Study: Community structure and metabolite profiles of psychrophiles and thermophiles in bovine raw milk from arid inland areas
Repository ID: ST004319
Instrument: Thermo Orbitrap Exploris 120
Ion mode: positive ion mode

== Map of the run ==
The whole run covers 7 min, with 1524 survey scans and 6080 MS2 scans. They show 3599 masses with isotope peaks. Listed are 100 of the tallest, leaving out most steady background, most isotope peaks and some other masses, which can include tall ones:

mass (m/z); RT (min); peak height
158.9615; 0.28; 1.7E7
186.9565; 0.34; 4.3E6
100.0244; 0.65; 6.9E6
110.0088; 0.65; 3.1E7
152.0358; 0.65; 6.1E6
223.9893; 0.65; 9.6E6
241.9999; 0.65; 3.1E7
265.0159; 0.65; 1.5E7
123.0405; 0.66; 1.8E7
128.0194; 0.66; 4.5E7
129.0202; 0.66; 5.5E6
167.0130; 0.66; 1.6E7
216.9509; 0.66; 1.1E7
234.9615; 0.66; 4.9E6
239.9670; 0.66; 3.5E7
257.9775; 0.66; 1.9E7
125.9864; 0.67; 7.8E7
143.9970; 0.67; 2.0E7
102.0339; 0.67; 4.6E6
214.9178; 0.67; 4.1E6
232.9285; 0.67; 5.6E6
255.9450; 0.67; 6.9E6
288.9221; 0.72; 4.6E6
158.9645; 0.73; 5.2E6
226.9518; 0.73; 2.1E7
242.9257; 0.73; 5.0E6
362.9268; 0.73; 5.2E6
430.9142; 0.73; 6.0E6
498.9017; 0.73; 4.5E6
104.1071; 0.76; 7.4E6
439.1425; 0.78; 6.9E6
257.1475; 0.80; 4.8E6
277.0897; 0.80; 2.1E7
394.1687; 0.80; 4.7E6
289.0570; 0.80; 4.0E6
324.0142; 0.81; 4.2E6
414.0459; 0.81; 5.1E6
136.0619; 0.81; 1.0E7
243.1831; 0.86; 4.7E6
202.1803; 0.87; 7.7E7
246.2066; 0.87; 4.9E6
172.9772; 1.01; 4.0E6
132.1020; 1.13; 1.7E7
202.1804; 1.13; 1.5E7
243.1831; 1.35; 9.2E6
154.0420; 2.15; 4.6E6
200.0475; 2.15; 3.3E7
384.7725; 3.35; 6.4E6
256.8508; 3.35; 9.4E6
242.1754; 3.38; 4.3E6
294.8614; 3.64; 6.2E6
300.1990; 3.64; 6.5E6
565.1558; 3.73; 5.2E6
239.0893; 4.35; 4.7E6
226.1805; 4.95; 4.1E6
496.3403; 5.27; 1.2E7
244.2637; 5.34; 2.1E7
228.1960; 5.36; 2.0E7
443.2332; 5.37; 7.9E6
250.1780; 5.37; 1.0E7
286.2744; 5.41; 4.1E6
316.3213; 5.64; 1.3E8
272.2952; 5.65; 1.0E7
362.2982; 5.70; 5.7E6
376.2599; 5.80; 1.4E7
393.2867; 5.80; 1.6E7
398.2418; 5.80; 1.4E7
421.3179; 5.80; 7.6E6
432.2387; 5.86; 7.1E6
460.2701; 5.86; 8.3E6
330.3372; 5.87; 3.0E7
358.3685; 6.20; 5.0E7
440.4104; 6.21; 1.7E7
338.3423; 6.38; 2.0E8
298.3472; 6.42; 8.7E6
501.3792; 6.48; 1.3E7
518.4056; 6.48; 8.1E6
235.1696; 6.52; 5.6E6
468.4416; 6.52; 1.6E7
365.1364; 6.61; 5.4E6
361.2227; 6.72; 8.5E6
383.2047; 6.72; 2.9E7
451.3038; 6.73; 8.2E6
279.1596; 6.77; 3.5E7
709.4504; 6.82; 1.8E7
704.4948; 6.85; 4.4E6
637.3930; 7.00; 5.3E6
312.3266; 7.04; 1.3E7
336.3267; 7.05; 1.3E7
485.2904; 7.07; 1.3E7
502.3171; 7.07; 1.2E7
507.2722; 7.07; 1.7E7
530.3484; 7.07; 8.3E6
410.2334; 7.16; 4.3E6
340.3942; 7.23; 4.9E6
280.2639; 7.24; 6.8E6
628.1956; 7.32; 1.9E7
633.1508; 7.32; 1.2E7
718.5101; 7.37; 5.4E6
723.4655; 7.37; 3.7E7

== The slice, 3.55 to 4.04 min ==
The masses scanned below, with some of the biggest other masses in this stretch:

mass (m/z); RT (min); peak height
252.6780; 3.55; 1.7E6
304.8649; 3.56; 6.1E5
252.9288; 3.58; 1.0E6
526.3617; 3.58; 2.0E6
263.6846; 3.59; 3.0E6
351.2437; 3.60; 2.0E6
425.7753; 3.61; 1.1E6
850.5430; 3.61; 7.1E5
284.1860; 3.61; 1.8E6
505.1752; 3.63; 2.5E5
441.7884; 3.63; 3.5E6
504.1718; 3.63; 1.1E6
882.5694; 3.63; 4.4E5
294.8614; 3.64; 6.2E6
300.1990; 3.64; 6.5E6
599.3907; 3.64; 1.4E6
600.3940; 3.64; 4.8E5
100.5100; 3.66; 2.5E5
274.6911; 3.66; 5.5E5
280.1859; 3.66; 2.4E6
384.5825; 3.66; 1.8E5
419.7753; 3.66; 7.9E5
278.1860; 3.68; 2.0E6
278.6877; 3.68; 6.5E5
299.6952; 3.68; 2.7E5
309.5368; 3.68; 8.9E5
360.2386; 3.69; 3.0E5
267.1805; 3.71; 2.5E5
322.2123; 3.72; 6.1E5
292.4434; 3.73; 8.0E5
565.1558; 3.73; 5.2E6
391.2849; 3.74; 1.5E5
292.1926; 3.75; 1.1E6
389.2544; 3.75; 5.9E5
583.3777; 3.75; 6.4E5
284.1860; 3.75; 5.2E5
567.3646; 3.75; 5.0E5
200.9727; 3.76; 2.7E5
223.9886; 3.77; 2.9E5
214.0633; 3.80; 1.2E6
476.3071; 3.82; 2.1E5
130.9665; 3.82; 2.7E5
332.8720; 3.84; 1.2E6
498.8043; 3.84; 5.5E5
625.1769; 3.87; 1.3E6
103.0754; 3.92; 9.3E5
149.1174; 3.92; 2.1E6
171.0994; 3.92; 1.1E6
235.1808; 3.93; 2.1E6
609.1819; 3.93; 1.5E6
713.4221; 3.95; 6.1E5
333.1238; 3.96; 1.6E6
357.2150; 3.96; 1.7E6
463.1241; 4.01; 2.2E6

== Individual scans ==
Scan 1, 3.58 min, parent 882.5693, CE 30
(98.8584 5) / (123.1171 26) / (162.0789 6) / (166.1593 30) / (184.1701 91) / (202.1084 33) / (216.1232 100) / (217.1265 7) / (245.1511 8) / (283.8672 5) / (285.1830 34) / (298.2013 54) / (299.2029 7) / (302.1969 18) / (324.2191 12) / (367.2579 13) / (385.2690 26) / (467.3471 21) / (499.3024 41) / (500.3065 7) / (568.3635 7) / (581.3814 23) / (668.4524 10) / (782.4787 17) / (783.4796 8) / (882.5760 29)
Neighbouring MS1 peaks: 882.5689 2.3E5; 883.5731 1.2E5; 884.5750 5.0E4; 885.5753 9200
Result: Fragments with one fitting formula: 166.1593 C11H20N+, 123.1171 C9H15+. No formula scored well. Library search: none.

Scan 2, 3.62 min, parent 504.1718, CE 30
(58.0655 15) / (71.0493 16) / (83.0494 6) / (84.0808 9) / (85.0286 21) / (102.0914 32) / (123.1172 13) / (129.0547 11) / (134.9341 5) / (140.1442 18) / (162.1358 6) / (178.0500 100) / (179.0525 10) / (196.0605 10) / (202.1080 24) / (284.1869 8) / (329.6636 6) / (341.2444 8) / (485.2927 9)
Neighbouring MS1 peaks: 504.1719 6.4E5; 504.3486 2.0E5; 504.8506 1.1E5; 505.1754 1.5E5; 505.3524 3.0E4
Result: Ion formula C21H30NO13+; adduct and structure open. Estimated probability 0.98.
Fragment ions: 58.0655 = C3H8N+; 71.0493 = C4H7O+; 83.0494 = C5H7O+; 84.0808 = C5H10N+; 85.0286 = C4H5O2+; 102.0914 = C5H12NO+; 123.1172 = C9H15+; 129.0547 = C6H9O3+; 140.1442 = C9H18N+; 178.0500 = C9H8NO3+; 196.0605 = C9H10NO4+; 202.1080 = C9H16NO4+; 284.1869 = C15H26NO4+

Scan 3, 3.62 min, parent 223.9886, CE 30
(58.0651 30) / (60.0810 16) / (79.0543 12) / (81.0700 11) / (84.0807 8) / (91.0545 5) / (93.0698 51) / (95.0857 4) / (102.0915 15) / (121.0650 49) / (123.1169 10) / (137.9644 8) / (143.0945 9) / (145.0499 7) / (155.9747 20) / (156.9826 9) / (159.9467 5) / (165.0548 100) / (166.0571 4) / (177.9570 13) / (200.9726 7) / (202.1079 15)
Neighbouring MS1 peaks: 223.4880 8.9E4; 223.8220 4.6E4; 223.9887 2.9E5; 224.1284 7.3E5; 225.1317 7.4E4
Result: No formula scored well. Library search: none. The spectrum may be mixed.

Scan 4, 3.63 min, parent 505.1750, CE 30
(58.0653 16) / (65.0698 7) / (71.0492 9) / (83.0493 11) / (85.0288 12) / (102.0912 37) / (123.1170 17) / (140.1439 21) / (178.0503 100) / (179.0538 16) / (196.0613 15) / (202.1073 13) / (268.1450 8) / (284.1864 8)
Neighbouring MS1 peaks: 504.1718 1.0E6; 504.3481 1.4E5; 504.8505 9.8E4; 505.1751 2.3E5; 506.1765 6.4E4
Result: Likely formula C21H29NO13 ([M+H]+, ion C21H30NO13+). The selected precursor is its M+1 isotope peak. Estimated probability 0.91.

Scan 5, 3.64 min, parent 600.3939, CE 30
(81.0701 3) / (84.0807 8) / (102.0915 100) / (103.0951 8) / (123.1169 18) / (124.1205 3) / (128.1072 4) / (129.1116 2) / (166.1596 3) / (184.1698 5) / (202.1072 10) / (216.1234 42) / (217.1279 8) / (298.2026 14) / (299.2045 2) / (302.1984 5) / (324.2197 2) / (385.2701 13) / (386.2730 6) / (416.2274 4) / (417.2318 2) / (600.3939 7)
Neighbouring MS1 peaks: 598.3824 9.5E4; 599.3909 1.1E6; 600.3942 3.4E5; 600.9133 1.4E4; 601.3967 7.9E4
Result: Fragments with one fitting formula: 123.1169 C9H15+, 102.0915 C5H12NO+, 84.0807 C5H10N+. No formula scored well. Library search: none.

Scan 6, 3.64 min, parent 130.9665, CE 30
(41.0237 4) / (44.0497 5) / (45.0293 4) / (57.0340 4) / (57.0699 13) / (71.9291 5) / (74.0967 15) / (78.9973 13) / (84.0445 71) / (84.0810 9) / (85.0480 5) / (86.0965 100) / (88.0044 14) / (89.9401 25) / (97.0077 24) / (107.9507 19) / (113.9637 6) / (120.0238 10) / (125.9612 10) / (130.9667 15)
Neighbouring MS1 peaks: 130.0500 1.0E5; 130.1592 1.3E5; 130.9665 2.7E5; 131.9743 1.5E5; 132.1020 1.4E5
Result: No formula scored well. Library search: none.

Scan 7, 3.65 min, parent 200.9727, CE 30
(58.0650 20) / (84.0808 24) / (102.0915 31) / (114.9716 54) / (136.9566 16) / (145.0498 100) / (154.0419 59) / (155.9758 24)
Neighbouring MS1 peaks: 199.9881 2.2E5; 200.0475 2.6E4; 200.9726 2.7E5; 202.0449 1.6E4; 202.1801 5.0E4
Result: Reads as inorganic or metal-containing ion. This scan alone may not settle the call. Estimated probability 0.78.

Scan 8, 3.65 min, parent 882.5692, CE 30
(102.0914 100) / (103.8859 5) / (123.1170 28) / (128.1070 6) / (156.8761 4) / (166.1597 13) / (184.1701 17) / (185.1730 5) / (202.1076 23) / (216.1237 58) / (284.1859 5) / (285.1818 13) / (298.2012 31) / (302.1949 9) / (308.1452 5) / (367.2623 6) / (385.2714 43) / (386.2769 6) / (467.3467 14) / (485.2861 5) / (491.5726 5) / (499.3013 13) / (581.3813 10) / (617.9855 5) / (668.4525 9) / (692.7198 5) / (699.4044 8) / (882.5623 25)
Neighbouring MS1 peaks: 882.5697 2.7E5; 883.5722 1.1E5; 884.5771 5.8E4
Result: Fragments with one fitting formula: 128.1070 C7H14NO+, 123.1170 C9H15+, 102.0914 C5H12NO+. No formula scored well. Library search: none.

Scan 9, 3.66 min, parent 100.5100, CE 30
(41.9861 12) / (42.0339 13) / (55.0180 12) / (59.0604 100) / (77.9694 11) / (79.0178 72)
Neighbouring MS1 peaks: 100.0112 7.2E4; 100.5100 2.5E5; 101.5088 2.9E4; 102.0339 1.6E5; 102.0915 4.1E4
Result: No formula scored well. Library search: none.

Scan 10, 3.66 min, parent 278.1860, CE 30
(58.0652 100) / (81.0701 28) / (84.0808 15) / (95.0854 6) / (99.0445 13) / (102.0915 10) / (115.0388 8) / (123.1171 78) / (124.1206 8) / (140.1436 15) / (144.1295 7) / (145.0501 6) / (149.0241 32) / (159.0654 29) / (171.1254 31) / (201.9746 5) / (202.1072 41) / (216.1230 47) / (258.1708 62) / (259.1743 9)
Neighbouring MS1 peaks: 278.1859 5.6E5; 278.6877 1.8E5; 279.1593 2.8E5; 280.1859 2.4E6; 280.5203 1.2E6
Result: Reads as multiply charged ion. Another ion of the same compound would help confirm this. Estimated probability 0.90.

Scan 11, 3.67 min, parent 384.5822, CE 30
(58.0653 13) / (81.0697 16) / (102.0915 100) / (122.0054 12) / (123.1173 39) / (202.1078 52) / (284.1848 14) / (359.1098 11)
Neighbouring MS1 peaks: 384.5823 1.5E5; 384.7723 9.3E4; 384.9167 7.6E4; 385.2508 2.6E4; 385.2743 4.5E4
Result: Fragments with one fitting formula: 123.1173 C9H15+, 102.0915 C5H12NO+, 81.0697 C6H9+, 58.0653 C3H8N+. No formula scored well. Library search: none. The spectrum may be mixed.

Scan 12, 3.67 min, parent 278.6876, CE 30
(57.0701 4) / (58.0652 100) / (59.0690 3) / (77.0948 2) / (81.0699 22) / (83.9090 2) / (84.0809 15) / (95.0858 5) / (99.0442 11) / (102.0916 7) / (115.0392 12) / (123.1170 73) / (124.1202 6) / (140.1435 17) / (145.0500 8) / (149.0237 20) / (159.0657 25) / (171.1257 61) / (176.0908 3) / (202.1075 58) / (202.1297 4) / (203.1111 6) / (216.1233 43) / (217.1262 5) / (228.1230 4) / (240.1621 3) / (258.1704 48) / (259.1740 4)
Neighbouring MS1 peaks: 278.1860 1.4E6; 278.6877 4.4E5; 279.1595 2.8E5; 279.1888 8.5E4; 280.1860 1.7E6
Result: Fragments with one fitting formula: 58.0652 C3H8N+. No formula scored well. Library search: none. The spectrum may be mixed.

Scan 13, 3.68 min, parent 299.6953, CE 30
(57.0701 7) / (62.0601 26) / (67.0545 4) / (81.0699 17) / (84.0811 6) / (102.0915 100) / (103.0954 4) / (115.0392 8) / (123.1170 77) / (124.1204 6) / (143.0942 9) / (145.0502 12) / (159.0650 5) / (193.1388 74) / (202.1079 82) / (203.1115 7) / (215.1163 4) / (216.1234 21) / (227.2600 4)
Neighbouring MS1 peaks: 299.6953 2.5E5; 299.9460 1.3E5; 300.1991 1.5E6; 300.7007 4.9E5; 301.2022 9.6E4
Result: Fragments with one fitting formula: 84.0811 C5H10N+, 81.0699 C6H9+, 62.0601 C2H8NO+, 57.0701 C4H9+. No formula scored well. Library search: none. The spectrum may be mixed.

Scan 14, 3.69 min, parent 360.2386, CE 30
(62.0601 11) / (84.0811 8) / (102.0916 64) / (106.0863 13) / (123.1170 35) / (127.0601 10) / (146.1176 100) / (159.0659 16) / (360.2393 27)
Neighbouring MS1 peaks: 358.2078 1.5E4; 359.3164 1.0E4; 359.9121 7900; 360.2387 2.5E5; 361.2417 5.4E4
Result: Ion formula C18H34NO6+; adduct and structure open. Estimated probability 0.99.
Fragment ions: 62.0601 = C2H8NO+; 84.0811 = C5H10N+; 102.0916 = C5H12NO+; 106.0863 = C4H12NO2+; 123.1170 = C9H15+; 146.1176 = C7H16NO2+; 159.0659 = C7H11O4+; 360.2393 = precursor

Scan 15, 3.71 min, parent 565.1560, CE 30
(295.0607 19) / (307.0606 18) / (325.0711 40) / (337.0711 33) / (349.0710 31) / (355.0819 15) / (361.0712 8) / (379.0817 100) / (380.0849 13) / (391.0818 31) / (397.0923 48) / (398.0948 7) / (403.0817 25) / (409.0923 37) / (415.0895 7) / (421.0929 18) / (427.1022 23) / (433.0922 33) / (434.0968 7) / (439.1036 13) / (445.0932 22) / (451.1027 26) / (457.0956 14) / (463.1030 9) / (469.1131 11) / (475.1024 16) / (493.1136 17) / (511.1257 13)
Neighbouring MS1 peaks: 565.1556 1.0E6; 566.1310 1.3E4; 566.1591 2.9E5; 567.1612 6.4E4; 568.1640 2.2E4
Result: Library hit: Isoschaftoside; C26H28O14; [M+H]+; O=c1cc(-c2ccc(O)cc2)oc2c(C3OC(CO)C(O)C(O)C3O)c(O)c(C3OCC(O)C(O)C3O)c(O)c12. The isomer O=c1cc(-c2ccc(O)cc2)oc2c(C3OC(CO)C(O)C(O)C3O)c(O)c(C3OC(CO)C(O)C3O)c(O)c12 fits about as well. Belongs to Phenylpropanoids and polyketides > Flavonoids.
Fragment ions: 295.0607 = C17H11O5+; 307.0606 = C18H11O5+; 325.0711 = C18H13O6+; 337.0711 = C19H13O6+; 355.0819 = C19H15O7+; 397.0923 = C21H17O8+; 403.0817 = C23H15O7+; 421.0929 = C23H17O8+; 427.1022 = C22H19O9+; 433.0922 = C24H17O8+; 439.1036 = C23H19O9+; 445.0932 = C25H17O8+; 451.1027 = C24H19O9+; 463.1030 = C25H19O9+; 475.1024 = C26H19O9+; 493.1136 = C26H21O10+

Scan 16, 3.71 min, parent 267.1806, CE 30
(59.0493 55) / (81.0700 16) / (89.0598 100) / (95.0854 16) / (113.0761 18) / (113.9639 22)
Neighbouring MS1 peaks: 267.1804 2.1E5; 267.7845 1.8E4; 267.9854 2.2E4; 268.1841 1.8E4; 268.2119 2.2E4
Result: Likely formula C12H26O6 ([M+H]+, ion C12H27O6+). Estimated probability 0.95.
Fragment ions: 59.0493 = C3H7O+; 81.0700 = C6H9+; 89.0598 = C4H9O2+; 95.0854 = C7H11+

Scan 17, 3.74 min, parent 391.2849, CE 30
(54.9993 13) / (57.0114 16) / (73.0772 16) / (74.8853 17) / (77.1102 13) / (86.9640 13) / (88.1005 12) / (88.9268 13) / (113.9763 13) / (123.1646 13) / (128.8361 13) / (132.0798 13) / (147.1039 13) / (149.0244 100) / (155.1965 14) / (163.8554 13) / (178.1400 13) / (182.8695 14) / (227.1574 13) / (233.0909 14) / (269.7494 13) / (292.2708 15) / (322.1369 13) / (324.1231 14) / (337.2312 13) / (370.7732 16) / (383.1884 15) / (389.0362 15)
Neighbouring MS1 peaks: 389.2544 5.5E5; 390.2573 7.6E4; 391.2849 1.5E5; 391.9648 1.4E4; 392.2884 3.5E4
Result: Tentative composition C24H39O4+. Much of the strong signal is not assigned to this ion.

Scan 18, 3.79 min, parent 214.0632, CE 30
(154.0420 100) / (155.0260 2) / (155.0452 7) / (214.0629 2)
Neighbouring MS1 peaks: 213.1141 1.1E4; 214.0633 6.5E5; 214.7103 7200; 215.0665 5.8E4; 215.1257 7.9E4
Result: Likely formula C10H12ClNO2 ([M+H]+, ion C10H13ClNO2+). Estimated probability 1.00.
Fragment ions: 154.0420 = C8H9ClN+; 214.0629 = precursor

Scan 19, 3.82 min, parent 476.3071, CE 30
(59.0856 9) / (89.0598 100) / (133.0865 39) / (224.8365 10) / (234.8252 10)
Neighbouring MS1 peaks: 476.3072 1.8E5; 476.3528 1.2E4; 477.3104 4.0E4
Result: C20H42O11, seen as [M+NH4]+; assigned to decaethylene glycol, OCCOCCOCCOCCOCCOCCOCCOCCOCCOCCO. Estimated probability 0.90. Likely class: Organooxygen compounds.
Structure candidates for C20H42O11 [M+NH4]+, most likely first: decaethylene glycol, OCCOCCOCCOCCOCCOCCOCCOCCOCCOCCO, p=0.90; none of these, p=0.10
Fragment ions: 59.0856 = C4H11+; 89.0598 = C4H9O2+ (*CCOCCO); 133.0865 = C6H13O3+ (*CCOCCOCCO)

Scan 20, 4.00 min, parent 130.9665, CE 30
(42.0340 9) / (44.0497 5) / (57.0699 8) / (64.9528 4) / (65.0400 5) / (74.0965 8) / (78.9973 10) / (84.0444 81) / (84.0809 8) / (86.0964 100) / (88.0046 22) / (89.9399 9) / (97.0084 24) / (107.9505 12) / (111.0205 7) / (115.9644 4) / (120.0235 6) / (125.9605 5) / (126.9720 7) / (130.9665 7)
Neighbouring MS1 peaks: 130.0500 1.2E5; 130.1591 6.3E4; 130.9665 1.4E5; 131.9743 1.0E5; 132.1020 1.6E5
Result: No formula scored well. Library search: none.

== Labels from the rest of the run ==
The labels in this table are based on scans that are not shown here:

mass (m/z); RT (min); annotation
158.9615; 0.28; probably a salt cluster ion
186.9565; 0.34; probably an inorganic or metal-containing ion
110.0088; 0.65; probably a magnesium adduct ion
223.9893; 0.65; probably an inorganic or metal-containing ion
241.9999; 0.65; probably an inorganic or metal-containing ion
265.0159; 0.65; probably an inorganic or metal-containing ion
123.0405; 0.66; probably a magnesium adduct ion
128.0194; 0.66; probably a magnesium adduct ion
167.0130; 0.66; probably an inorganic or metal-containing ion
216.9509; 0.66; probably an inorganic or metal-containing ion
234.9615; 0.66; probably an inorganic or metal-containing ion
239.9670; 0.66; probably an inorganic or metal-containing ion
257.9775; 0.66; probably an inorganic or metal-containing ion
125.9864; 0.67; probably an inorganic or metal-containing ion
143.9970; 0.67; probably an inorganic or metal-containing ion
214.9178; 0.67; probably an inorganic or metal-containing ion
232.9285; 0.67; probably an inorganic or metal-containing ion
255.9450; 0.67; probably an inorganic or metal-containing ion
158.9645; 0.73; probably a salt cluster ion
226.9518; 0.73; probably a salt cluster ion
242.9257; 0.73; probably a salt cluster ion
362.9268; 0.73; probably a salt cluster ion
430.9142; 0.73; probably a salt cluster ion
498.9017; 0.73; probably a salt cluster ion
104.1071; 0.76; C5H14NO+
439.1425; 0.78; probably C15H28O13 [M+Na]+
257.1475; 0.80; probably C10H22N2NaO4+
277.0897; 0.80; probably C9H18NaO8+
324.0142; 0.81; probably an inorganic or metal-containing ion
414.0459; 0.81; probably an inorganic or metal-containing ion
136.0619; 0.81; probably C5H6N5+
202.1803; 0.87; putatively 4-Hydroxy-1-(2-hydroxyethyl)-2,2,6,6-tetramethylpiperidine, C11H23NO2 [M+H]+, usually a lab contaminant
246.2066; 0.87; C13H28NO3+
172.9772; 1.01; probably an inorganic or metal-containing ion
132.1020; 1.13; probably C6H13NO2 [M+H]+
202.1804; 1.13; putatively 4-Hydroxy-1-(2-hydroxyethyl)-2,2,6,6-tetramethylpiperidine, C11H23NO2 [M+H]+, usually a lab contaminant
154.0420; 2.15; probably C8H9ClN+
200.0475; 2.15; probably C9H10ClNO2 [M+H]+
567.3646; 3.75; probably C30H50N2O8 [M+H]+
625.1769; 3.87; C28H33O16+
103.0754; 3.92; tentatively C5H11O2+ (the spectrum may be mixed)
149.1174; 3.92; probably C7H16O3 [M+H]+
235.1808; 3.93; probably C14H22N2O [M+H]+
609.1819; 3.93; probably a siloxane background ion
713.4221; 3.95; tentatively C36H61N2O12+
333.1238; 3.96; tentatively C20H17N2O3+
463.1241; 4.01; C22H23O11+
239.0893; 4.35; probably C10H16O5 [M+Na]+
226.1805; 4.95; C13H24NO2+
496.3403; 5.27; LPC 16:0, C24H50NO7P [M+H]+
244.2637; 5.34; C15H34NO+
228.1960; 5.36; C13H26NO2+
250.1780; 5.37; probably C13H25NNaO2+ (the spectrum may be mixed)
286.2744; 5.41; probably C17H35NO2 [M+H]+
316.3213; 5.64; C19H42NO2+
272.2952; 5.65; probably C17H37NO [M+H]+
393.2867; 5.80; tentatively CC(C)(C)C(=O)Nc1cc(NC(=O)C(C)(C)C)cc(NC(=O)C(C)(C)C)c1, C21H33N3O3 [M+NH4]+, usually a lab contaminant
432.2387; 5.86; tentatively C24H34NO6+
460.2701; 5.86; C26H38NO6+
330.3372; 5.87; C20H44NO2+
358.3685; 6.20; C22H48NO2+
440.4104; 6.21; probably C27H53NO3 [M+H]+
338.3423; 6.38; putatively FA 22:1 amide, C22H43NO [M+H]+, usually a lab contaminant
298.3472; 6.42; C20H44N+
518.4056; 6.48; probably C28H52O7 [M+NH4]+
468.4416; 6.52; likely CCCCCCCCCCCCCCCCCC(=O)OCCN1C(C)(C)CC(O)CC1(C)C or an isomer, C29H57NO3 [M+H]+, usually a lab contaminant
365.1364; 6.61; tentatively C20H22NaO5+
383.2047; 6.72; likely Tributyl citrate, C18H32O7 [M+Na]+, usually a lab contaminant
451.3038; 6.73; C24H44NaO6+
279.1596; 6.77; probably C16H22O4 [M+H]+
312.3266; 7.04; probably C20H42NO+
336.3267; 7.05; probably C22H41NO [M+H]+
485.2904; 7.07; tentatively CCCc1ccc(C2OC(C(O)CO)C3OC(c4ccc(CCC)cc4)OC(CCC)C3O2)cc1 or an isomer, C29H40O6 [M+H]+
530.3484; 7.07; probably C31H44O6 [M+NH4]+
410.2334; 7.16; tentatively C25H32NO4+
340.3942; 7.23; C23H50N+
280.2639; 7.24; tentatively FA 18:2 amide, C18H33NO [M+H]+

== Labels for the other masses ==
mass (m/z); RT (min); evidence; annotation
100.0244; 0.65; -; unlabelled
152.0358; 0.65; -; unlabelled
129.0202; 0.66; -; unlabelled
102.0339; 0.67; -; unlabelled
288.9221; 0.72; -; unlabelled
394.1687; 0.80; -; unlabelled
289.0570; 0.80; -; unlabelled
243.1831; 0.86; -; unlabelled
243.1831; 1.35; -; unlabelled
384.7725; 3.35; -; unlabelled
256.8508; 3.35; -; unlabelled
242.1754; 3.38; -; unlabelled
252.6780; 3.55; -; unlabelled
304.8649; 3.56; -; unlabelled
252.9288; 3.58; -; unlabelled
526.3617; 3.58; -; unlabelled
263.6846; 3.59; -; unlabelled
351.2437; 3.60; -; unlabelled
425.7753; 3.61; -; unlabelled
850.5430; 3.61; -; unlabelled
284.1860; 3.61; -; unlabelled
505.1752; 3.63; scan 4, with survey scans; probably an isotope peak of 504.1718
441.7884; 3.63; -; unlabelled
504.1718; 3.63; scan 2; C21H30NO13+
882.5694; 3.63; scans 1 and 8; unlabelled
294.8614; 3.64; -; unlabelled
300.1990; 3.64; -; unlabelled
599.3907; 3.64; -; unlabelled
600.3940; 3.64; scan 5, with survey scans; probably an isotope peak of 599.3907
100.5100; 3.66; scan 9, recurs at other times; unlabelled (perhaps background, or a peak's tail)
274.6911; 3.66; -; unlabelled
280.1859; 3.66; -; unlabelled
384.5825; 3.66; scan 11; unlabelled
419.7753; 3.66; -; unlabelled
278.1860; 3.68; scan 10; probably a multiply charged ion
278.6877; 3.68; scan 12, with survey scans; probably an isotope peak of 278.1860
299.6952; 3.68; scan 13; unlabelled
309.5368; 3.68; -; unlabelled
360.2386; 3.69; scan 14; C18H34NO6+
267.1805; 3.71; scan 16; probably C12H26O6 [M+H]+
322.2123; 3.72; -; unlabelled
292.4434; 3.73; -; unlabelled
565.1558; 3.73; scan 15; putatively Isoschaftoside or an isomer, C26H28O14 [M+H]+
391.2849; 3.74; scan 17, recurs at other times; tentatively C24H39O4+ (the spectrum may be mixed) (perhaps background, or a peak's tail)
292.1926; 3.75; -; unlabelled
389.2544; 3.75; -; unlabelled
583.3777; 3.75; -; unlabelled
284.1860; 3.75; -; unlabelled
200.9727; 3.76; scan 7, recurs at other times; probably an inorganic or metal-containing ion (perhaps background, or a peak's tail)
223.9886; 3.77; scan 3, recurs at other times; unlabelled (perhaps background, or a peak's tail)
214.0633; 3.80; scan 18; probably C10H12ClNO2 [M+H]+
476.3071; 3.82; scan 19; decaethylene glycol, C20H42O11 [M+NH4]+, usually a lab contaminant
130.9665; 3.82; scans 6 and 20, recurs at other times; unlabelled (perhaps background, or a peak's tail)
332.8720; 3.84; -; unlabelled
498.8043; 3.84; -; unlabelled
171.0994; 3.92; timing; probably [M+Na]+ of the molecule that gives 149.1174 (C7H16O3)
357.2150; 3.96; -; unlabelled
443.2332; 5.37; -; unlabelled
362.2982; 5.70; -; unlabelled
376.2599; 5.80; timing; probably [M+H]+ of the molecule that gives 393.2867 (C21H33N3O3), usually a lab contaminant
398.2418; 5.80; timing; probably [M+Na]+ of the molecule that gives 393.2867 (C21H33N3O3), usually a lab contaminant
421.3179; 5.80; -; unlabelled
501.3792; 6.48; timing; probably [M+H]+ of the molecule that gives 518.4056 (C28H52O7)
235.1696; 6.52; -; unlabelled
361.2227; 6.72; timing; probably [M+H]+ of the molecule that gives 383.2047 (likely Tributyl citrate), usually a lab contaminant
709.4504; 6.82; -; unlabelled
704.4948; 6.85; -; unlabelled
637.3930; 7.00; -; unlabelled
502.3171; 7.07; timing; probably [M+NH4]+ of the molecule that gives 485.2904 (C29H40O6)
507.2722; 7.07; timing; probably [M+Na]+ of the molecule that gives 485.2904 (C29H40O6)
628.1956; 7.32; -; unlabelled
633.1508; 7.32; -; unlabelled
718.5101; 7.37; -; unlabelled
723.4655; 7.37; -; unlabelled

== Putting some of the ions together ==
- At 3.92 min, 2 masses probably come from one molecule, C7H16O3: 149.1174 [M+H]+ and 171.0994 [M+Na]+.
- At 5.80 min, 3 masses probably come from one molecule, tentatively CC(C)(C)C(=O)Nc1cc(NC(=O)C(C)(C)C)cc(NC(=O)C(C)(C)C)c1 (C21H33N3O3), usually a lab contaminant: 393.2867 [M+NH4]+, 376.2599 [M+H]+ and 398.2418 [M+Na]+.
- At 6.48 min, 2 masses probably come from one molecule, C28H52O7: 518.4056 [M+NH4]+ and 501.3792 [M+H]+.
- At 6.72 min, 2 masses probably come from one molecule, likely Tributyl citrate (C18H32O7), usually a lab contaminant: 383.2047 [M+Na]+ and 361.2227 [M+H]+.
- At 7.07 min, 3 masses probably come from one molecule, tentatively CCCc1ccc(C2OC(C(O)CO)C3OC(c4ccc(CCC)cc4)OC(CCC)C3O2)cc1 or an isomer (C29H40O6): 485.2904 [M+H]+, 507.2722 [M+Na]+ and 502.3171 [M+NH4]+.